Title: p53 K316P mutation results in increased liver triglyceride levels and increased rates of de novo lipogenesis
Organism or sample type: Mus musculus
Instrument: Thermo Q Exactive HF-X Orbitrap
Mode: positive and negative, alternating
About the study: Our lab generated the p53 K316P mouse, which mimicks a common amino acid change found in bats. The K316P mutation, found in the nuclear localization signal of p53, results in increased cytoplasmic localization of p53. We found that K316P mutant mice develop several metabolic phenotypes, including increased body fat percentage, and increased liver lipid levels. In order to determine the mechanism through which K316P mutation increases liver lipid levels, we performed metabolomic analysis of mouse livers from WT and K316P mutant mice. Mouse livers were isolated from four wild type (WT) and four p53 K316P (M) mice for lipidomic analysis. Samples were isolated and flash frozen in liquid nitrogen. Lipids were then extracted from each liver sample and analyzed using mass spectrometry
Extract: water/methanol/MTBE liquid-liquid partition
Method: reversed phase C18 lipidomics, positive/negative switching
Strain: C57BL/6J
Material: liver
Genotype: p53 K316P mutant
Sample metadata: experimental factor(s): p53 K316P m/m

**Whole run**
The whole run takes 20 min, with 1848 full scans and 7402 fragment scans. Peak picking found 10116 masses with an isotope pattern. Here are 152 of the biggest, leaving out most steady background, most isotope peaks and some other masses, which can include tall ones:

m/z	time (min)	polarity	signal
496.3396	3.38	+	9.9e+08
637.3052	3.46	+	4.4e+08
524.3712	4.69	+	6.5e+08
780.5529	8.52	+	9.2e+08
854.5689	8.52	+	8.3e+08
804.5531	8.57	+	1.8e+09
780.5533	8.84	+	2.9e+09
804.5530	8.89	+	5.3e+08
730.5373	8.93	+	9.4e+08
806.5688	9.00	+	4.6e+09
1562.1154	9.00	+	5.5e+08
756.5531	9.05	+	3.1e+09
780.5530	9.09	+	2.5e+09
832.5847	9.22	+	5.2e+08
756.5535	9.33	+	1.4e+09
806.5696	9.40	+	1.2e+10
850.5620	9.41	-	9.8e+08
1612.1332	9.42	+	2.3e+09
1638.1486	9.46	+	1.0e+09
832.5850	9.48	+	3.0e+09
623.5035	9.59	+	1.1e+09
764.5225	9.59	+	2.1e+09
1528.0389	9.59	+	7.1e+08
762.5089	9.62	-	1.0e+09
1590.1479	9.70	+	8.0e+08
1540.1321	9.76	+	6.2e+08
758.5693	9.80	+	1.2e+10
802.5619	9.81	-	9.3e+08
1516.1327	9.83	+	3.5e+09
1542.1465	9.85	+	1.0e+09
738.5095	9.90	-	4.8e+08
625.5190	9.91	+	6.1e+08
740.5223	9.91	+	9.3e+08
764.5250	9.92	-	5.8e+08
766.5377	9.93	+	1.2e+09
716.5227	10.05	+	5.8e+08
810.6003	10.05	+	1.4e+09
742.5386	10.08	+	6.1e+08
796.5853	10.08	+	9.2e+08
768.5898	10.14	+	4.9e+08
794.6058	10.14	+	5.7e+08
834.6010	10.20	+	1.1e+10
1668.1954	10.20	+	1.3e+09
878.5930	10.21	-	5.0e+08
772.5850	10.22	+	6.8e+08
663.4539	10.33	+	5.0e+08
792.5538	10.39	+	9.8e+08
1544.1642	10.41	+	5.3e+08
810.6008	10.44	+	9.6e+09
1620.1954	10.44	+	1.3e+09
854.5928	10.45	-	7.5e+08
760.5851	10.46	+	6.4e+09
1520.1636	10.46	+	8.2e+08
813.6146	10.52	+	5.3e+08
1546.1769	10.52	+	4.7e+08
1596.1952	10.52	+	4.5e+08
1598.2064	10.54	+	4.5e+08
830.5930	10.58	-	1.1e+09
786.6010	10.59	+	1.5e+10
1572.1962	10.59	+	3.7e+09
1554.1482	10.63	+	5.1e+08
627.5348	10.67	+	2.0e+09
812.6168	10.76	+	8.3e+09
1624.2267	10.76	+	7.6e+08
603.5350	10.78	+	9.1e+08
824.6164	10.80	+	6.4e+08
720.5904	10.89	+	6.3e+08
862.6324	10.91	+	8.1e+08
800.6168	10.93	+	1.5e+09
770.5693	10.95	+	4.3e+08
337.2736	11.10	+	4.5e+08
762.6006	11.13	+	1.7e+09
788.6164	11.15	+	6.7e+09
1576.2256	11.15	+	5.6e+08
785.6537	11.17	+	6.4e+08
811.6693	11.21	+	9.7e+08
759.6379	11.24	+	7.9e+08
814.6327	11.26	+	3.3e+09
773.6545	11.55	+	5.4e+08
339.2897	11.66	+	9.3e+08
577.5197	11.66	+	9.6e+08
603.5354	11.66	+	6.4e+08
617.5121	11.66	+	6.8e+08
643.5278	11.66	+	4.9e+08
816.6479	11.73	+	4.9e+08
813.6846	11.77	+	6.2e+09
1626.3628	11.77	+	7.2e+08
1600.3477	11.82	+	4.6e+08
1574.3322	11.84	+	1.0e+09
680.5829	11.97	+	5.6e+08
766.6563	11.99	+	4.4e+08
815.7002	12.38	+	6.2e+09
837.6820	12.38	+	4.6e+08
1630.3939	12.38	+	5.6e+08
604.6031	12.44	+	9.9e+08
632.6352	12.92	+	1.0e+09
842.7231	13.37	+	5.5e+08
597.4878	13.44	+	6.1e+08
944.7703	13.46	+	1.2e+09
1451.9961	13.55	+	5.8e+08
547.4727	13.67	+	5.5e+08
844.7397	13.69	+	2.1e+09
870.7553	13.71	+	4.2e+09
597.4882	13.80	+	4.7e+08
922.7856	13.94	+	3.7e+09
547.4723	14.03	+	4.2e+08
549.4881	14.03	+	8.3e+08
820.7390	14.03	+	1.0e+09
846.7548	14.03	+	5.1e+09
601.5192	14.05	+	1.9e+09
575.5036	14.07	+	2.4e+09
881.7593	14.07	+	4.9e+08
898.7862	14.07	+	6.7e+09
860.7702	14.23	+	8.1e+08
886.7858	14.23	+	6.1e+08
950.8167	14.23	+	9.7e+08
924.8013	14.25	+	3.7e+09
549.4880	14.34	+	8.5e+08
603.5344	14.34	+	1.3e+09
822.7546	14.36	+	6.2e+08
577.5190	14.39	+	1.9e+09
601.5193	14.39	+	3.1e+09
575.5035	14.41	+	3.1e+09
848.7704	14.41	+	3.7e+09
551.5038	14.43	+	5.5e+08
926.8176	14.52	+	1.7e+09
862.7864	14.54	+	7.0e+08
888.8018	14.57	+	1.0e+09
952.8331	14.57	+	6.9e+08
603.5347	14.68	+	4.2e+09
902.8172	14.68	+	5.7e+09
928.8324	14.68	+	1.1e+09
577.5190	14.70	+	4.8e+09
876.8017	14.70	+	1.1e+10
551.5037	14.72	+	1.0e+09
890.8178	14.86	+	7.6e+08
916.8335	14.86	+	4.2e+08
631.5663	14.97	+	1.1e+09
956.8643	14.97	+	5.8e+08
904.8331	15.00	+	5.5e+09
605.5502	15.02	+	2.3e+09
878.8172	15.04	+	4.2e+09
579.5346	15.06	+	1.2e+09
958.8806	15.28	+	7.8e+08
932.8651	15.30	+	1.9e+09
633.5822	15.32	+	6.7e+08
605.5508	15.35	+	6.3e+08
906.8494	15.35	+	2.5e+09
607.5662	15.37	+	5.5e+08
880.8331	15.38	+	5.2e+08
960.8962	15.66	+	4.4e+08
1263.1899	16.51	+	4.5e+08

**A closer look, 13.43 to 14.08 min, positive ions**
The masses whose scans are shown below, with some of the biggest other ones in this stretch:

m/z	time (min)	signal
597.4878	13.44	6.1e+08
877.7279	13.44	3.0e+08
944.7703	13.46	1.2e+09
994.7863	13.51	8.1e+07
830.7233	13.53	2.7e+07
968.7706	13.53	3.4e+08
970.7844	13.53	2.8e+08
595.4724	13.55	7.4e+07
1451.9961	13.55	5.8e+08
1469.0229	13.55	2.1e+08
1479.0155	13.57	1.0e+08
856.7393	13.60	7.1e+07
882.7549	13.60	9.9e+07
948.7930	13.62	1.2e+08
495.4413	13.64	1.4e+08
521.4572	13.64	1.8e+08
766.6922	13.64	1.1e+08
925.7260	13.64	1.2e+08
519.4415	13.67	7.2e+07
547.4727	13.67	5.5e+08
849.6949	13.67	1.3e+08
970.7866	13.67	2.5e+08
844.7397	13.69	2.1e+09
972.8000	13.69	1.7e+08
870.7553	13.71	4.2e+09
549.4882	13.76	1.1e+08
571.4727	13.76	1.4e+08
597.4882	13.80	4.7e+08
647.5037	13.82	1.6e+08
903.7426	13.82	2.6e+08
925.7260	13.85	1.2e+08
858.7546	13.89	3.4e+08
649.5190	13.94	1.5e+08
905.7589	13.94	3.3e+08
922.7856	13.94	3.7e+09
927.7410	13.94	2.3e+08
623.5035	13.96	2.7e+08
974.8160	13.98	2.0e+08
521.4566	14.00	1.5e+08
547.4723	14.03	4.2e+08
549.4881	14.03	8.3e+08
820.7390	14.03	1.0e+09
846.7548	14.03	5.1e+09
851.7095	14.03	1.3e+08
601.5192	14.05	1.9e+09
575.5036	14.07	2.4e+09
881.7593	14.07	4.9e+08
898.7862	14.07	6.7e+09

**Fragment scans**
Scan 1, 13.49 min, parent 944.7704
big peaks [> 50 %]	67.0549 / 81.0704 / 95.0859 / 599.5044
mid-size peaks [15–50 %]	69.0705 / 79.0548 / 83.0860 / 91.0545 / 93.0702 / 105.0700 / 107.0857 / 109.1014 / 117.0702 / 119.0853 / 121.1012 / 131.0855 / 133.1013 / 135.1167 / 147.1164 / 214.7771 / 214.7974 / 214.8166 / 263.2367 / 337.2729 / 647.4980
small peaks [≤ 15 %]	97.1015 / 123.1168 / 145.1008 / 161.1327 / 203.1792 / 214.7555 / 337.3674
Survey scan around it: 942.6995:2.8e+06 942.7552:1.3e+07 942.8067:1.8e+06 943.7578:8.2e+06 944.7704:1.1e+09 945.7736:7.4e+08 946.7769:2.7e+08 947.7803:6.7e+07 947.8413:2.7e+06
C61H102NO6+; most likely C61H98O6 as [M+NH4]+. No structure assigned. Class: Glycerolipids.
Peak formulas, by exact mass: 599.5044 C39H67O4+ | 203.1792 C15H23+ | 161.1327 C12H17+ | 147.1164 C11H15+ | 145.1008 C11H13+ | 135.1167 C10H15+ | 133.1013 C10H13+ | 131.0855 C10H11+ | 123.1168 C9H15+ | 121.1012 C9H13+ | 119.0853 C9H11+ | 117.0702 C9H9+ | 109.1014 C8H13+ | 107.0857 C8H11+ | 105.0700 C8H9+ | 97.1015 C7H13+ | 95.0859 C7H11+ | 93.0702 C7H9+ | 91.0545 C7H7+ | 83.0860 C6H11+ | 81.0704 C6H9+ | 79.0548 C6H7+ | 69.0705 C5H9+ | 67.0549 C5H7+

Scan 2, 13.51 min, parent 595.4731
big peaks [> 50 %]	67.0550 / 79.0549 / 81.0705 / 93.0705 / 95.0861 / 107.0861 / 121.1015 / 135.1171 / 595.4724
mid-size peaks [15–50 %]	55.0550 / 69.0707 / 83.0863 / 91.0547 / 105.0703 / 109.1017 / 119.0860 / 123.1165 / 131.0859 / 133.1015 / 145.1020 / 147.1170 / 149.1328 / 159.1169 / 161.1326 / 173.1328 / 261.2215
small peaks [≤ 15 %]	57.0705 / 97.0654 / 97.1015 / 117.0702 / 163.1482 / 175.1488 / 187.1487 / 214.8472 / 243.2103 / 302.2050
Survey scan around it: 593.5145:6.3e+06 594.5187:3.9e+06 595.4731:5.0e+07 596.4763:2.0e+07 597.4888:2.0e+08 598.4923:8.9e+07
The ion is C39H63O4+. Class: Glycerolipids.
Peak formulas, by exact mass: 595.4724 precursor | 261.2215 C18H29O+ | 187.1487 C14H19+ | 175.1488 C13H19+ | 173.1328 C13H17+ | 163.1482 C12H19+ | 161.1326 C12H17+ | 159.1169 C12H15+ | 149.1328 C11H17+ | 147.1170 C11H15+ | 145.1020 C11H13+ | 135.1171 C10H15+ | 133.1015 C10H13+ | 131.0859 C10H11+ | 123.1165 C9H15+ | 121.1015 C9H13+ | 119.0860 C9H11+ | 117.0702 C9H9+ | 109.1017 C8H13+ | 107.0861 C8H11+ | 105.0703 C8H9+ | 97.1015 C7H13+ | 97.0654 C6H9O+ | 95.0861 C7H11+ | 93.0705 C7H9+ | 91.0547 C7H7+ | 83.0863 C6H11+ | 81.0705 C6H9+ | 79.0549 C6H7+ | 69.0707 C5H9+ | 67.0550 C5H7+ | 57.0705 C4H9+ | 55.0550 C4H7+

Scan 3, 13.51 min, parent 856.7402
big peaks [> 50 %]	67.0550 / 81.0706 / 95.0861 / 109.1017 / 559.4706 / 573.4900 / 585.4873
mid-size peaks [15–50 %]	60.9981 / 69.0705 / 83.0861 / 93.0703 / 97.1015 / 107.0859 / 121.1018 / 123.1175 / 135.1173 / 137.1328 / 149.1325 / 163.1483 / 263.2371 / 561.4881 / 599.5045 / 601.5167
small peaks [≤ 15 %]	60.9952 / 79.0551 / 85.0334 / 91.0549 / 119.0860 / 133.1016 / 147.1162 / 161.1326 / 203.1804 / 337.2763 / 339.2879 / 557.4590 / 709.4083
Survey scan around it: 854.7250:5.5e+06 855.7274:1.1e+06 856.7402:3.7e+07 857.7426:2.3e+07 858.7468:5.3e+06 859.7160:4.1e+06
Lipid: TG 51:5 (C54H94O6, [M+NH4]+). Sum composition; the individual chains are not resolved.
Peak formulas, by exact mass: 599.5045 C39H67O4+ | 573.4900 C37H65O4+ | 561.4881 C36H65O4+ | 557.4590 C36H61O4+ | 337.2763 C21H37O3+ | 263.2371 C18H31O+ | 203.1804 C15H23+ | 163.1483 C12H19+ | 161.1326 C12H17+ | 149.1325 C11H17+ | 137.1328 C10H17+ | 135.1173 C10H15+ | 133.1016 C10H13+ | 123.1175 C9H15+ | 121.1018 C9H13+ | 119.0860 C9H11+ | 109.1017 C8H13+ | 107.0859 C8H11+ | 97.1015 C7H13+ | 95.0861 C7H11+ | 93.0703 C7H9+ | 91.0549 C7H7+ | 83.0861 C6H11+ | 81.0706 C6H9+ | 79.0551 C6H7+ | 69.0705 C5H9+ | 67.0550 C5H7+

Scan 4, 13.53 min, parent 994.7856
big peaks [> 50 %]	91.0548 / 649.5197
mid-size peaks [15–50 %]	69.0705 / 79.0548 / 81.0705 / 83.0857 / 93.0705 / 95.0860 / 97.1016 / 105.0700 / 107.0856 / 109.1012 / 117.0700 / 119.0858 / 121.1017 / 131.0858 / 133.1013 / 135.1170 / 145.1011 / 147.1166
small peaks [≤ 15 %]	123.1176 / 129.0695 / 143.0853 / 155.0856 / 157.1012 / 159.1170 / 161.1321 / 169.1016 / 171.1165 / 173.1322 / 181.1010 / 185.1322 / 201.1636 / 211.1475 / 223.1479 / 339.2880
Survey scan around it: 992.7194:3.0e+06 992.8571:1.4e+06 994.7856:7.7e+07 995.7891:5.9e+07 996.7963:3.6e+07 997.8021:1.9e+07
Ion formula probably C65H104NO6+.
Peak formulas, by exact mass: 649.5197 C43H69O4+ | 201.1636 C15H21+ | 185.1322 C14H17+ | 181.1010 C14H13+ | 173.1322 C13H17+ | 171.1165 C13H15+ | 169.1016 C13H13+ | 161.1321 C12H17+ | 159.1170 C12H15+ | 157.1012 C12H13+ | 155.0856 C12H11+ | 147.1166 C11H15+ | 145.1011 C11H13+ | 143.0853 C11H11+ | 135.1170 C10H15+ | 133.1013 C10H13+ | 131.0858 C10H11+ | 129.0695 C10H9+ | 123.1176 C9H15+ | 121.1017 C9H13+ | 119.0858 C9H11+ | 117.0700 C9H9+ | 109.1012 C8H13+ | 107.0856 C8H11+ | 105.0700 C8H9+ | 97.1016 C7H13+ | 95.0860 C7H11+ | 93.0705 C7H9+ | 91.0548 C7H7+ | 83.0857 C6H11+ | 81.0705 C6H9+ | 79.0548 C6H7+ | 69.0705 C5H9+

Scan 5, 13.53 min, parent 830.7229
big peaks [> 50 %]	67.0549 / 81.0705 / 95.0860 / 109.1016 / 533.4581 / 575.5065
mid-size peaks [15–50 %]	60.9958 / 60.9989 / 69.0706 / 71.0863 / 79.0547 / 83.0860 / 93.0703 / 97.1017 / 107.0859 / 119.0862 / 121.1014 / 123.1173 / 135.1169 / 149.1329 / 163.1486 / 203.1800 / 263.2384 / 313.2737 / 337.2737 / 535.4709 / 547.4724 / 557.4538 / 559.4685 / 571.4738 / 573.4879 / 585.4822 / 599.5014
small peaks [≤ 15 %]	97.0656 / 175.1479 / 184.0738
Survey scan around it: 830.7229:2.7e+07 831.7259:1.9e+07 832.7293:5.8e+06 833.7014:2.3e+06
triacylglycerol; TG 49:4; C52H92O6; [M+NH4]+.
Peak formulas, by exact mass: 575.5065 C37H67O4+ | 573.4879 C37H65O4+ | 571.4738 C37H63O4+ | 547.4724 C35H63O4+ | 533.4581 C34H61O4+ | 337.2737 C21H37O3+ | 313.2737 C19H37O3+ | 263.2384 C18H31O+ | 203.1800 C15H23+ | 175.1479 C13H19+ | 163.1486 C12H19+ | 149.1329 C11H17+ | 135.1169 C10H15+ | 123.1173 C9H15+ | 121.1014 C9H13+ | 119.0862 C9H11+ | 109.1016 C8H13+ | 107.0859 C8H11+ | 97.1017 C7H13+ | 97.0656 C6H9O+ | 95.0860 C7H11+ | 93.0703 C7H9+ | 83.0860 C6H11+ | 81.0705 C6H9+ | 79.0547 C6H7+ | 71.0863 C5H11+ | 69.0706 C5H9+ | 67.0549 C5H7+

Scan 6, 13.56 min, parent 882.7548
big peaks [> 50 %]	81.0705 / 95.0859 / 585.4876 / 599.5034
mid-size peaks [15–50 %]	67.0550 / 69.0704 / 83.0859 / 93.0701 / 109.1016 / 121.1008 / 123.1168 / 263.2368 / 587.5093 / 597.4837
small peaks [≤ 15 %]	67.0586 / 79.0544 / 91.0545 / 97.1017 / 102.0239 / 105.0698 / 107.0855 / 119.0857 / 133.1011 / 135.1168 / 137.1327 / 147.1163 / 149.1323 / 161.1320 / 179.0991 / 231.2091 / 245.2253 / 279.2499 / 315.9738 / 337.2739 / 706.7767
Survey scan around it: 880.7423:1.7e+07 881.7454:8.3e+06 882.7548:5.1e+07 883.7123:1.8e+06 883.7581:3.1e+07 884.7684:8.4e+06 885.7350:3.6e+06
[M+NH4]+ of TG 53:6, C56H96O6 (rule-based lipid annotation).
Peak formulas, by exact mass: 599.5034 C39H67O4+ | 585.4876 C38H65O4+ | 337.2739 C21H37O3+ | 149.1323 C11H17+ | 137.1327 C10H17+ | 135.1168 C10H15+ | 133.1011 C10H13+ | 123.1168 C9H15+ | 121.1008 C9H13+ | 119.0857 C9H11+ | 109.1016 C8H13+ | 107.0855 C8H11+ | 105.0698 C8H9+ | 97.1017 C7H13+ | 95.0859 C7H11+ | 93.0701 C7H9+ | 91.0545 C7H7+ | 83.0859 C6H11+ | 81.0705 C6H9+ | 79.0544 C6H7+ | 69.0704 C5H9+ | 67.0550 C5H7+

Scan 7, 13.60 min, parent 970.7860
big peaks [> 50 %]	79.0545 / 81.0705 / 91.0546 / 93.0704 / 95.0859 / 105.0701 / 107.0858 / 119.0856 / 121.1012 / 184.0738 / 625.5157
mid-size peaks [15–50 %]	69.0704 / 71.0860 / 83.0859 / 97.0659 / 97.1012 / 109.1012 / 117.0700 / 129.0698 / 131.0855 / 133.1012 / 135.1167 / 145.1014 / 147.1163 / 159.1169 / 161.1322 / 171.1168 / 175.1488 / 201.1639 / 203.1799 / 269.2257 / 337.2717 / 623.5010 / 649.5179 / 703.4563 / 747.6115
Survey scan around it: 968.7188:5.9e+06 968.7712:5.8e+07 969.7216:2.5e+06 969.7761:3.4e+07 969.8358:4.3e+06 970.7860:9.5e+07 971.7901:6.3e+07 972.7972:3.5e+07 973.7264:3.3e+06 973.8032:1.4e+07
[M+NH4]+ of TG 60:11, C63H100O6 (rule-based lipid annotation). Sum composition; the individual chains are not resolved.
Peak formulas, by exact mass: 203.1799 C15H23+ | 201.1639 C15H21+ | 175.1488 C13H19+ | 171.1168 C13H15+ | 161.1322 C12H17+ | 159.1169 C12H15+ | 145.1014 C11H13+ | 135.1167 C10H15+ | 133.1012 C10H13+ | 131.0855 C10H11+ | 129.0698 C10H9+ | 121.1012 C9H13+ | 119.0856 C9H11+ | 117.0700 C9H9+ | 109.1012 C8H13+ | 107.0858 C8H11+ | 105.0701 C8H9+ | 97.1012 C7H13+ | 97.0659 C6H9O+ | 95.0859 C7H11+ | 93.0704 C7H9+ | 91.0546 C7H7+ | 83.0859 C6H11+ | 81.0705 C6H9+ | 79.0545 C6H7+ | 71.0860 C5H11+ | 69.0704 C5H9+

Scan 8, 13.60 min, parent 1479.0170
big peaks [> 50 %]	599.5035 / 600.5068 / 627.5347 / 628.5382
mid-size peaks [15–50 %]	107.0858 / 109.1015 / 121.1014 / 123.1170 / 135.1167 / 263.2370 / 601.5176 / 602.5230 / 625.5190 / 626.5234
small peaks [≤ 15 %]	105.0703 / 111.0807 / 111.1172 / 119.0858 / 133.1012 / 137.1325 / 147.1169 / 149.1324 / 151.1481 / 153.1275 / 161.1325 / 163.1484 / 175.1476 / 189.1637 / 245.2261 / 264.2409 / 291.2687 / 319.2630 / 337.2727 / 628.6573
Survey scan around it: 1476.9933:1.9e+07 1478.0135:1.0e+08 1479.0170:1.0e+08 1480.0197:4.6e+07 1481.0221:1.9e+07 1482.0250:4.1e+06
The ion is C83H147O17P2+. The selected precursor is its M+1 isotope peak.

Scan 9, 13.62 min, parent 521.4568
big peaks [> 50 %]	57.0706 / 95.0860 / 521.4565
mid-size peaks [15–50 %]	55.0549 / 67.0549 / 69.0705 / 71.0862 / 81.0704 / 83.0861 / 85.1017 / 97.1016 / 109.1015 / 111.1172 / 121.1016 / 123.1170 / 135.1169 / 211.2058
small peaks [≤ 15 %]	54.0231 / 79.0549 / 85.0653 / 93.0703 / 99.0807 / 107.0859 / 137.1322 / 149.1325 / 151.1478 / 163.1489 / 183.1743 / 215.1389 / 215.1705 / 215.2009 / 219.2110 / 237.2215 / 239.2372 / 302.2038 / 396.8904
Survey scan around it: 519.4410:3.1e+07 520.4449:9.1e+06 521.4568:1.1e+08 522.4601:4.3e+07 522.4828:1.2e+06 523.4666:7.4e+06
The ion is C33H61O4+. Class: Glycerolipids.
Peak formulas, by exact mass: 521.4565 precursor | 237.2215 C16H29O+ | 219.2110 C16H27+ | 211.2058 C14H27O+ | 183.1743 C12H23O+ | 151.1478 C11H19+ | 149.1325 C11H17+ | 137.1322 C10H17+ | 135.1169 C10H15+ | 123.1170 C9H15+ | 121.1016 C9H13+ | 111.1172 C8H15+ | 109.1015 C8H13+ | 107.0859 C8H11+ | 99.0807 C6H11O+ | 97.1016 C7H13+ | 95.0860 C7H11+ | 93.0703 C7H9+ | 85.1017 C6H13+ | 85.0653 C5H9O+ | 83.0861 C6H11+ | 81.0704 C6H9+ | 79.0549 C6H7+ | 71.0862 C5H11+ | 69.0705 C5H9+ | 67.0549 C5H7+ | 57.0706 C4H9+ | 55.0549 C4H7+

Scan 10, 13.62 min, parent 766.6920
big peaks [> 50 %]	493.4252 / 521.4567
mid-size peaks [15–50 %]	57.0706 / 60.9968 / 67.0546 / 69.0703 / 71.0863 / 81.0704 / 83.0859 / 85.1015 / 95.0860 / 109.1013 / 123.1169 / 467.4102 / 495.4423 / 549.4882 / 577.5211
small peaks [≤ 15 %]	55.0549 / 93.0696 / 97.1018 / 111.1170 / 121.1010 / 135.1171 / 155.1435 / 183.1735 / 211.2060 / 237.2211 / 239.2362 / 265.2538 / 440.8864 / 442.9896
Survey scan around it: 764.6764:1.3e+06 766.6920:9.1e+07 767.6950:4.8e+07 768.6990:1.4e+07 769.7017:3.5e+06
[M+NH4]+ of TG 44:1, C47H88O6 (rule-based lipid annotation). Only the total of carbons and double bonds is known.
Peak formulas, by exact mass: 577.5211 C37H69O4+ | 549.4882 C35H65O4+ | 521.4567 C33H61O4+ | 495.4423 C31H59O4+ | 493.4252 C31H57O4+ | 467.4102 C29H55O4+ | 265.2538 C18H33O+ | 211.2060 C14H27O+ | 155.1435 C10H19O+ | 135.1171 C10H15+ | 123.1169 C9H15+ | 121.1010 C9H13+ | 111.1170 C8H15+ | 109.1013 C8H13+ | 97.1018 C7H13+ | 95.0860 C7H11+ | 93.0696 C7H9+ | 85.1015 C6H13+ | 83.0859 C6H11+ | 81.0704 C6H9+ | 71.0863 C5H11+ | 69.0703 C5H9+ | 67.0546 C5H7+ | 57.0706 C4H9+ | 55.0549 C4H7+

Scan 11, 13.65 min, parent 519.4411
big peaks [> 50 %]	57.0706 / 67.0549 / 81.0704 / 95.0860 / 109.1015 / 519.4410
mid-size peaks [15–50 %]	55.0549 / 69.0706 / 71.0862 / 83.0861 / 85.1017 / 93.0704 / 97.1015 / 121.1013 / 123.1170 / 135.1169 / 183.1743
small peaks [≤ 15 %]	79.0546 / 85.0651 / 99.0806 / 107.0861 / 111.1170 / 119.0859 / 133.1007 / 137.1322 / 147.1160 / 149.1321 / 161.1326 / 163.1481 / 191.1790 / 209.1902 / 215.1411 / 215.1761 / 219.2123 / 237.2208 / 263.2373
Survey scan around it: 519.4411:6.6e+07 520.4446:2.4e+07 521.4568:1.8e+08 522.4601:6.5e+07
Ion formula probably C33H59O4+. Class: Glycerolipids.
Peak formulas, by exact mass: 519.4410 precursor | 263.2373 C18H31O+ | 219.2123 C16H27+ | 209.1902 C14H25O+ | 183.1743 C12H23O+ | 163.1481 C12H19+ | 161.1326 C12H17+ | 149.1321 C11H17+ | 137.1322 C10H17+ | 135.1169 C10H15+ | 133.1007 C10H13+ | 123.1170 C9H15+ | 121.1013 C9H13+ | 119.0859 C9H11+ | 111.1170 C8H15+ | 109.1015 C8H13+ | 107.0861 C8H11+ | 99.0806 C6H11O+ | 97.1015 C7H13+ | 95.0860 C7H11+ | 93.0704 C7H9+ | 85.1017 C6H13+ | 85.0651 C5H9O+ | 83.0861 C6H11+ | 81.0704 C6H9+ | 79.0546 C6H7+ | 71.0862 C5H11+ | 69.0706 C5H9+ | 67.0549 C5H7+ | 57.0706 C4H9+ | 55.0549 C4H7+

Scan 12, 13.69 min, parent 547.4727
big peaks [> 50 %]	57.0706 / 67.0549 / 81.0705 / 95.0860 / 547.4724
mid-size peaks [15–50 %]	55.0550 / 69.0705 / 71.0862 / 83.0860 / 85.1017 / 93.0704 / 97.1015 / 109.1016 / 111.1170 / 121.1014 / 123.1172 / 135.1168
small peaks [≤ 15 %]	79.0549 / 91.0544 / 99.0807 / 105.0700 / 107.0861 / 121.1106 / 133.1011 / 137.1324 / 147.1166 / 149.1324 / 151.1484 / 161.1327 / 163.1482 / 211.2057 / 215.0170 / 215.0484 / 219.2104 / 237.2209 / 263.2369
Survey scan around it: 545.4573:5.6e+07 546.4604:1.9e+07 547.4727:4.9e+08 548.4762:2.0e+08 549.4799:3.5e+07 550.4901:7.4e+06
The ion is C35H63O4+. Class: Glycerolipids.
Peak formulas, by exact mass: 547.4724 precursor | 263.2369 C18H31O+ | 211.2057 C14H27O+ | 163.1482 C12H19+ | 161.1327 C12H17+ | 151.1484 C11H19+ | 149.1324 C11H17+ | 147.1166 C11H15+ | 137.1324 C10H17+ | 135.1168 C10H15+ | 133.1011 C10H13+ | 123.1172 C9H15+ | 121.1014 C9H13+ | 111.1170 C8H15+ | 109.1016 C8H13+ | 107.0861 C8H11+ | 99.0807 C6H11O+ | 97.1015 C7H13+ | 95.0860 C7H11+ | 93.0704 C7H9+ | 91.0544 C7H7+ | 85.1017 C6H13+ | 83.0860 C6H11+ | 81.0705 C6H9+ | 79.0549 C6H7+ | 71.0862 C5H11+ | 69.0705 C5H9+ | 67.0549 C5H7+ | 57.0706 C4H9+ | 55.0550 C4H7+

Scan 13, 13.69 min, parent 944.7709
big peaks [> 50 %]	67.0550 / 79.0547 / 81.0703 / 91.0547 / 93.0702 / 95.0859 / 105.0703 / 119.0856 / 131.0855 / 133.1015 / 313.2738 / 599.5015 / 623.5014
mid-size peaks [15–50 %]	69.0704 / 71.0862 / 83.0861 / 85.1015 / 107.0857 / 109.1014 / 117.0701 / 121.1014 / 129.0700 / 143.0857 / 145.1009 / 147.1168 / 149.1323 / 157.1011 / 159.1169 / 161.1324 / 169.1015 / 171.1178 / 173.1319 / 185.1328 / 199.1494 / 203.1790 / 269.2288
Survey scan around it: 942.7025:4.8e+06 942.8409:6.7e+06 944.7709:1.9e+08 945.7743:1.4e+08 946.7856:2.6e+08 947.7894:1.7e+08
The ion is C61H102NO6+. Class: Glycerolipids.
Peak formulas, by exact mass: 313.2738 C19H37O3+ | 199.1494 C15H19+ | 185.1328 C14H17+ | 171.1178 C13H15+ | 169.1015 C13H13+ | 161.1324 C12H17+ | 159.1169 C12H15+ | 157.1011 C12H13+ | 149.1323 C11H17+ | 147.1168 C11H15+ | 145.1009 C11H13+ | 143.0857 C11H11+ | 133.1015 C10H13+ | 131.0855 C10H11+ | 129.0700 C10H9+ | 121.1014 C9H13+ | 119.0856 C9H11+ | 117.0701 C9H9+ | 109.1014 C8H13+ | 107.0857 C8H11+ | 105.0703 C8H9+ | 95.0859 C7H11+ | 93.0702 C7H9+ | 91.0547 C7H7+ | 85.1015 C6H13+ | 83.0861 C6H11+ | 81.0703 C6H9+ | 79.0547 C6H7+ | 71.0862 C5H11+ | 69.0704 C5H9+ | 67.0550 C5H7+

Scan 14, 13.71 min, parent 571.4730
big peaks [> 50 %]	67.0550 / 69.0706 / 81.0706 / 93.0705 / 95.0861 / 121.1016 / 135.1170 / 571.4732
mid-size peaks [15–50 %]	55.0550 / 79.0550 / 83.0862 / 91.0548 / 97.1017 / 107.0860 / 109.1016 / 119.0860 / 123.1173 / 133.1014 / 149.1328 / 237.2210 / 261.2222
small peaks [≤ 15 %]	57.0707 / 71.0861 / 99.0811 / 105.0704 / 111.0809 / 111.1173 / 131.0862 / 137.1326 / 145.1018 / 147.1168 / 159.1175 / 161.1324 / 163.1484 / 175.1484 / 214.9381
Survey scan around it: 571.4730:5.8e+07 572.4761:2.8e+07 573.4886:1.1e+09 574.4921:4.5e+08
Ion formula probably C37H63O4+.
Peak formulas, by exact mass: 571.4732 precursor | 261.2222 C18H29O+ | 175.1484 C13H19+ | 163.1484 C12H19+ | 161.1324 C12H17+ | 159.1175 C12H15+ | 149.1328 C11H17+ | 147.1168 C11H15+ | 145.1018 C11H13+ | 137.1326 C10H17+ | 135.1170 C10H15+ | 133.1014 C10H13+ | 131.0862 C10H11+ | 123.1173 C9H15+ | 121.1016 C9H13+ | 119.0860 C9H11+ | 111.1173 C8H15+ | 111.0809 C7H11O+ | 109.1016 C8H13+ | 107.0860 C8H11+ | 105.0704 C8H9+ | 99.0811 C6H11O+ | 97.1017 C7H13+ | 95.0861 C7H11+ | 93.0705 C7H9+ | 91.0548 C7H7+ | 83.0862 C6H11+ | 81.0706 C6H9+ | 79.0550 C6H7+ | 71.0861 C5H11+ | 69.0706 C5H9+ | 67.0550 C5H7+ | 57.0707 C4H9+ | 55.0550 C4H7+

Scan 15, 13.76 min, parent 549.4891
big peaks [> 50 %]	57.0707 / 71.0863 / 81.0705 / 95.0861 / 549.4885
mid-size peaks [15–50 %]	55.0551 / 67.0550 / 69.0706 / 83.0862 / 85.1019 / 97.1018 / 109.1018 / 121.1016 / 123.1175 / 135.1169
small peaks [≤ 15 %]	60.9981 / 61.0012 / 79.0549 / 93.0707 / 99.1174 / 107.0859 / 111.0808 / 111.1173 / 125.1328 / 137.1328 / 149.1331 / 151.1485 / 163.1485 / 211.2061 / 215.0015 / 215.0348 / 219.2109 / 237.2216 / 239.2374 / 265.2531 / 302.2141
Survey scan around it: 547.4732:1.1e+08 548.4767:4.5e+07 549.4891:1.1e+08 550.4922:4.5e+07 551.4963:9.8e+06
The ion is C35H65O4+. Class: Glycerolipids.
Peak formulas, by exact mass: 549.4885 precursor | 265.2531 C18H33O+ | 239.2374 C16H31O+ | 237.2216 C16H29O+ | 219.2109 C16H27+ | 211.2061 C14H27O+ | 163.1485 C12H19+ | 151.1485 C11H19+ | 149.1331 C11H17+ | 137.1328 C10H17+ | 135.1169 C10H15+ | 125.1328 C9H17+ | 123.1175 C9H15+ | 121.1016 C9H13+ | 111.1173 C8H15+ | 111.0808 C7H11O+ | 109.1018 C8H13+ | 107.0859 C8H11+ | 99.1174 C7H15+ | 97.1018 C7H13+ | 95.0861 C7H11+ | 93.0707 C7H9+ | 85.1019 C6H13+ | 83.0862 C6H11+ | 81.0705 C6H9+ | 79.0549 C6H7+ | 71.0863 C5H11+ | 69.0706 C5H9+ | 67.0550 C5H7+ | 57.0707 C4H9+ | 55.0551 C4H7+

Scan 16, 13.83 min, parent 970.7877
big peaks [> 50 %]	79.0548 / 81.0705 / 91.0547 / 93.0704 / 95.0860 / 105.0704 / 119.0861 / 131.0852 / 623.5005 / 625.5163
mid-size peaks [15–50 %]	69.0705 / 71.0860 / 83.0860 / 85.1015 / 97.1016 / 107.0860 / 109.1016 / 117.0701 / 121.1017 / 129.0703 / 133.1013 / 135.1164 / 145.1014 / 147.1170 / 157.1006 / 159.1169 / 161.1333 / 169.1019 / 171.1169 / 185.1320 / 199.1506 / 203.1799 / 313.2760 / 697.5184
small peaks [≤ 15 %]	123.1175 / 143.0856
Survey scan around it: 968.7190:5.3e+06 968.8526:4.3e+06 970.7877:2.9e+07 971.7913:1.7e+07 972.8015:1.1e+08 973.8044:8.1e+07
C63H104NO6+; most likely C63H100O6 as [M+NH4]+. No structure assigned. Class: Glycerolipids.
Peak formulas, by exact mass: 313.2760 C19H37O3+ | 203.1799 C15H23+ | 171.1169 C13H15+ | 169.1019 C13H13+ | 161.1333 C12H17+ | 159.1169 C12H15+ | 147.1170 C11H15+ | 145.1014 C11H13+ | 143.0856 C11H11+ | 135.1164 C10H15+ | 133.1013 C10H13+ | 131.0852 C10H11+ | 129.0703 C10H9+ | 123.1175 C9H15+ | 121.1017 C9H13+ | 119.0861 C9H11+ | 117.0701 C9H9+ | 109.1016 C8H13+ | 107.0860 C8H11+ | 105.0704 C8H9+ | 97.1016 C7H13+ | 95.0860 C7H11+ | 93.0704 C7H9+ | 91.0547 C7H7+ | 85.1015 C6H13+ | 83.0860 C6H11+ | 81.0705 C6H9+ | 79.0548 C6H7+ | 71.0860 C5H11+ | 69.0705 C5H9+

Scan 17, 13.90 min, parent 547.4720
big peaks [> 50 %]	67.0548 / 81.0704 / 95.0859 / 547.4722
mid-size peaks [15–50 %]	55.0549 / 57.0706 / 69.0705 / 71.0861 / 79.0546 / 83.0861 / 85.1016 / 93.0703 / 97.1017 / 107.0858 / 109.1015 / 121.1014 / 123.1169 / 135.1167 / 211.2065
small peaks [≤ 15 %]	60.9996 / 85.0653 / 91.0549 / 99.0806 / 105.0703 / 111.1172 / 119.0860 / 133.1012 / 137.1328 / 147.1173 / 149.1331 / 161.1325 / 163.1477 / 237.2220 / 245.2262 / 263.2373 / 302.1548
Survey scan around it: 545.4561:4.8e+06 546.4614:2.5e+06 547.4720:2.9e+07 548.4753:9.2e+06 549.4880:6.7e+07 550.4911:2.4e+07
The ion is C35H63O4+. Class: Glycerolipids.
Peak formulas, by exact mass: 547.4722 precursor | 263.2373 C18H31O+ | 237.2220 C16H29O+ | 211.2065 C14H27O+ | 161.1325 C12H17+ | 149.1331 C11H17+ | 147.1173 C11H15+ | 137.1328 C10H17+ | 135.1167 C10H15+ | 133.1012 C10H13+ | 123.1169 C9H15+ | 121.1014 C9H13+ | 119.0860 C9H11+ | 111.1172 C8H15+ | 109.1015 C8H13+ | 107.0858 C8H11+ | 105.0703 C8H9+ | 99.0806 C6H11O+ | 97.1017 C7H13+ | 95.0859 C7H11+ | 93.0703 C7H9+ | 91.0549 C7H7+ | 85.1016 C6H13+ | 85.0653 C5H9O+ | 83.0861 C6H11+ | 81.0704 C6H9+ | 79.0546 C6H7+ | 71.0861 C5H11+ | 69.0705 C5H9+ | 67.0548 C5H7+ | 57.0706 C4H9+ | 55.0549 C4H7+

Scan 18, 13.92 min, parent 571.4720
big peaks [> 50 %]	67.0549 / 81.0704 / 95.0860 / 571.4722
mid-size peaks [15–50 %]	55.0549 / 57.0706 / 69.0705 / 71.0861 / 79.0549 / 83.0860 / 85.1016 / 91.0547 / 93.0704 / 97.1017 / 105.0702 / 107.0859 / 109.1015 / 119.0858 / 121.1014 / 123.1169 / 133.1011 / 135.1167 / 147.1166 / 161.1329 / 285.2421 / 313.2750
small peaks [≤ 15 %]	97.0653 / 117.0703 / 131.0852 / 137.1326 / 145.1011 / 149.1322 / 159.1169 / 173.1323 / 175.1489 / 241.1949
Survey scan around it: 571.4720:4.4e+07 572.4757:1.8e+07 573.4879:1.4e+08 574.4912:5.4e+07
The ion is C35H64NaO4+. This ion alone may not settle the call.
Peak formulas, by exact mass: 571.4722 precursor | 313.2750 C19H37O3+ | 175.1489 C13H19+ | 173.1323 C13H17+ | 161.1329 C12H17+ | 159.1169 C12H15+ | 149.1322 C11H17+ | 147.1166 C11H15+ | 145.1011 C11H13+ | 137.1326 C10H17+ | 135.1167 C10H15+ | 133.1011 C10H13+ | 131.0852 C10H11+ | 123.1169 C9H15+ | 121.1014 C9H13+ | 119.0858 C9H11+ | 117.0703 C9H9+ | 109.1015 C8H13+ | 107.0859 C8H11+ | 105.0702 C8H9+ | 97.1017 C7H13+ | 97.0653 C6H9O+ | 95.0860 C7H11+ | 93.0704 C7H9+ | 91.0547 C7H7+ | 85.1016 C6H13+ | 83.0860 C6H11+ | 81.0704 C6H9+ | 79.0549 C6H7+ | 71.0861 C5H11+ | 69.0705 C5H9+ | 67.0549 C5H7+ | 57.0706 C4H9+ | 55.0549 C4H7+

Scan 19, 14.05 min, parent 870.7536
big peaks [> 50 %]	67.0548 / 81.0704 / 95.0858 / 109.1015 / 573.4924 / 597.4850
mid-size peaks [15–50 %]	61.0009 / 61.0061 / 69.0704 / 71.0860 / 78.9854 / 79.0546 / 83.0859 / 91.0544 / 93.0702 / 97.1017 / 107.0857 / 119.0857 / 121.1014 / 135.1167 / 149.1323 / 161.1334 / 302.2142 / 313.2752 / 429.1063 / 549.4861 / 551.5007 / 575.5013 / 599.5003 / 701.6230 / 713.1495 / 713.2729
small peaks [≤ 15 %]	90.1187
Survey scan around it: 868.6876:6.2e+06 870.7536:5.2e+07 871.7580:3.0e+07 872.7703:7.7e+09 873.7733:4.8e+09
Ion formula probably C55H100NO6+.
Peak formulas, by exact mass: 313.2752 C19H37O3+ | 161.1334 C12H17+ | 149.1323 C11H17+ | 135.1167 C10H15+ | 121.1014 C9H13+ | 119.0857 C9H11+ | 109.1015 C8H13+ | 107.0857 C8H11+ | 97.1017 C7H13+ | 95.0858 C7H11+ | 93.0702 C7H9+ | 91.0544 C7H7+ | 83.0859 C6H11+ | 81.0704 C6H9+ | 79.0546 C6H7+ | 71.0860 C5H11+ | 69.0704 C5H9+ | 67.0548 C5H7+

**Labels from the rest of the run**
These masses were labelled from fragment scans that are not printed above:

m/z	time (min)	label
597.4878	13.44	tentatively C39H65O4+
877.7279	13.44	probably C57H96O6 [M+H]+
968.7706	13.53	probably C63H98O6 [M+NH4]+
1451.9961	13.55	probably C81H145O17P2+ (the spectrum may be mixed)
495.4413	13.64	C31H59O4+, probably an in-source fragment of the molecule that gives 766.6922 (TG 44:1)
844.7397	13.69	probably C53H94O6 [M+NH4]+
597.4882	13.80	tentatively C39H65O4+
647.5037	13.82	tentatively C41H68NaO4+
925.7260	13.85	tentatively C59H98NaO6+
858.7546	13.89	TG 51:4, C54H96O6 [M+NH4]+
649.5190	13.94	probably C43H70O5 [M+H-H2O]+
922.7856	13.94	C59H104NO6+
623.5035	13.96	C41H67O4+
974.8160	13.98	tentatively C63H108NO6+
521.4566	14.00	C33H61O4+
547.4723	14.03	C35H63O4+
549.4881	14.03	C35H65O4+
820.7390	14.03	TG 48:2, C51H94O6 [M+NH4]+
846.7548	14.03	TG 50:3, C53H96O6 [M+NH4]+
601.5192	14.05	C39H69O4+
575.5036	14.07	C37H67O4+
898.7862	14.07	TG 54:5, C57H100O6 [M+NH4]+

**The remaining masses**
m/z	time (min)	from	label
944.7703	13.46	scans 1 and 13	probably C61H98O6 [M+NH4]+
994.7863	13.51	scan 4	tentatively C65H104NO6+
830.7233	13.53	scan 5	TG 49:4, C52H92O6 [M+NH4]+
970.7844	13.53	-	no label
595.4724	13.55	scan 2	C39H63O4+
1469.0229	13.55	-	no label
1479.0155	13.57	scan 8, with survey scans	probably an isotope peak of 1478.0115
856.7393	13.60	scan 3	TG 51:5, C54H94O6 [M+NH4]+
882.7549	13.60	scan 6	TG 53:6, C56H96O6 [M+NH4]+
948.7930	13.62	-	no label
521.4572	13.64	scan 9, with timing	C33H61O4+, probably an in-source fragment of the molecule that gives 766.6922 (TG 44:1)
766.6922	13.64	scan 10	TG 44:1, C47H88O6 [M+NH4]+
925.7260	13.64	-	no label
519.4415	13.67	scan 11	tentatively C33H59O4+
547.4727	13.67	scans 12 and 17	C35H63O4+
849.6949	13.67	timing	probably [M+Na]+ of the molecule that gives 844.7397 (C53H94O6)
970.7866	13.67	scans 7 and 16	TG 60:11, C63H100O6 [M+NH4]+
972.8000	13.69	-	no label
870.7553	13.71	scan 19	tentatively C55H100NO6+
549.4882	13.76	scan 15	C35H65O4+
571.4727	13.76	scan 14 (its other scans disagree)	tentatively C37H63O4+
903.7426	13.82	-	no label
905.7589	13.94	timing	probably [M+H]+ of the molecule that gives 922.7856 (C59H100O6)
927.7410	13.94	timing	probably [M+Na]+ of the molecule that gives 922.7856 (C59H100O6)
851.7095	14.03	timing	probably [M+Na]+ of the molecule that gives 846.7548 (TG 50:3)
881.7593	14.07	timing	probably [M+H]+ of the molecule that gives 898.7862 (TG 54:5)

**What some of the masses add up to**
- At 13.64 min, 3 masses probably come from one molecule, TG 44:1 (C47H88O6): 766.6922 [M+NH4]+, 495.4413 fragment and 521.4572 fragment.
- At 13.69 min, 2 masses probably come from one molecule, C53H94O6: 844.7397 [M+NH4]+ and 849.6949 [M+Na]+.
- At 13.94 min, 3 masses probably come from one molecule, C59H100O6: 922.7856 [M+NH4]+, 905.7589 [M+H]+ and 927.7410 [M+Na]+.
- At 14.03 min, 2 masses probably come from one molecule, TG 50:3 (C53H96O6): 846.7548 [M+NH4]+ and 851.7095 [M+Na]+.
- At 14.07 min, 2 masses probably come from one molecule, TG 54:5 (C57H100O6): 898.7862 [M+NH4]+ and 881.7593 [M+H]+.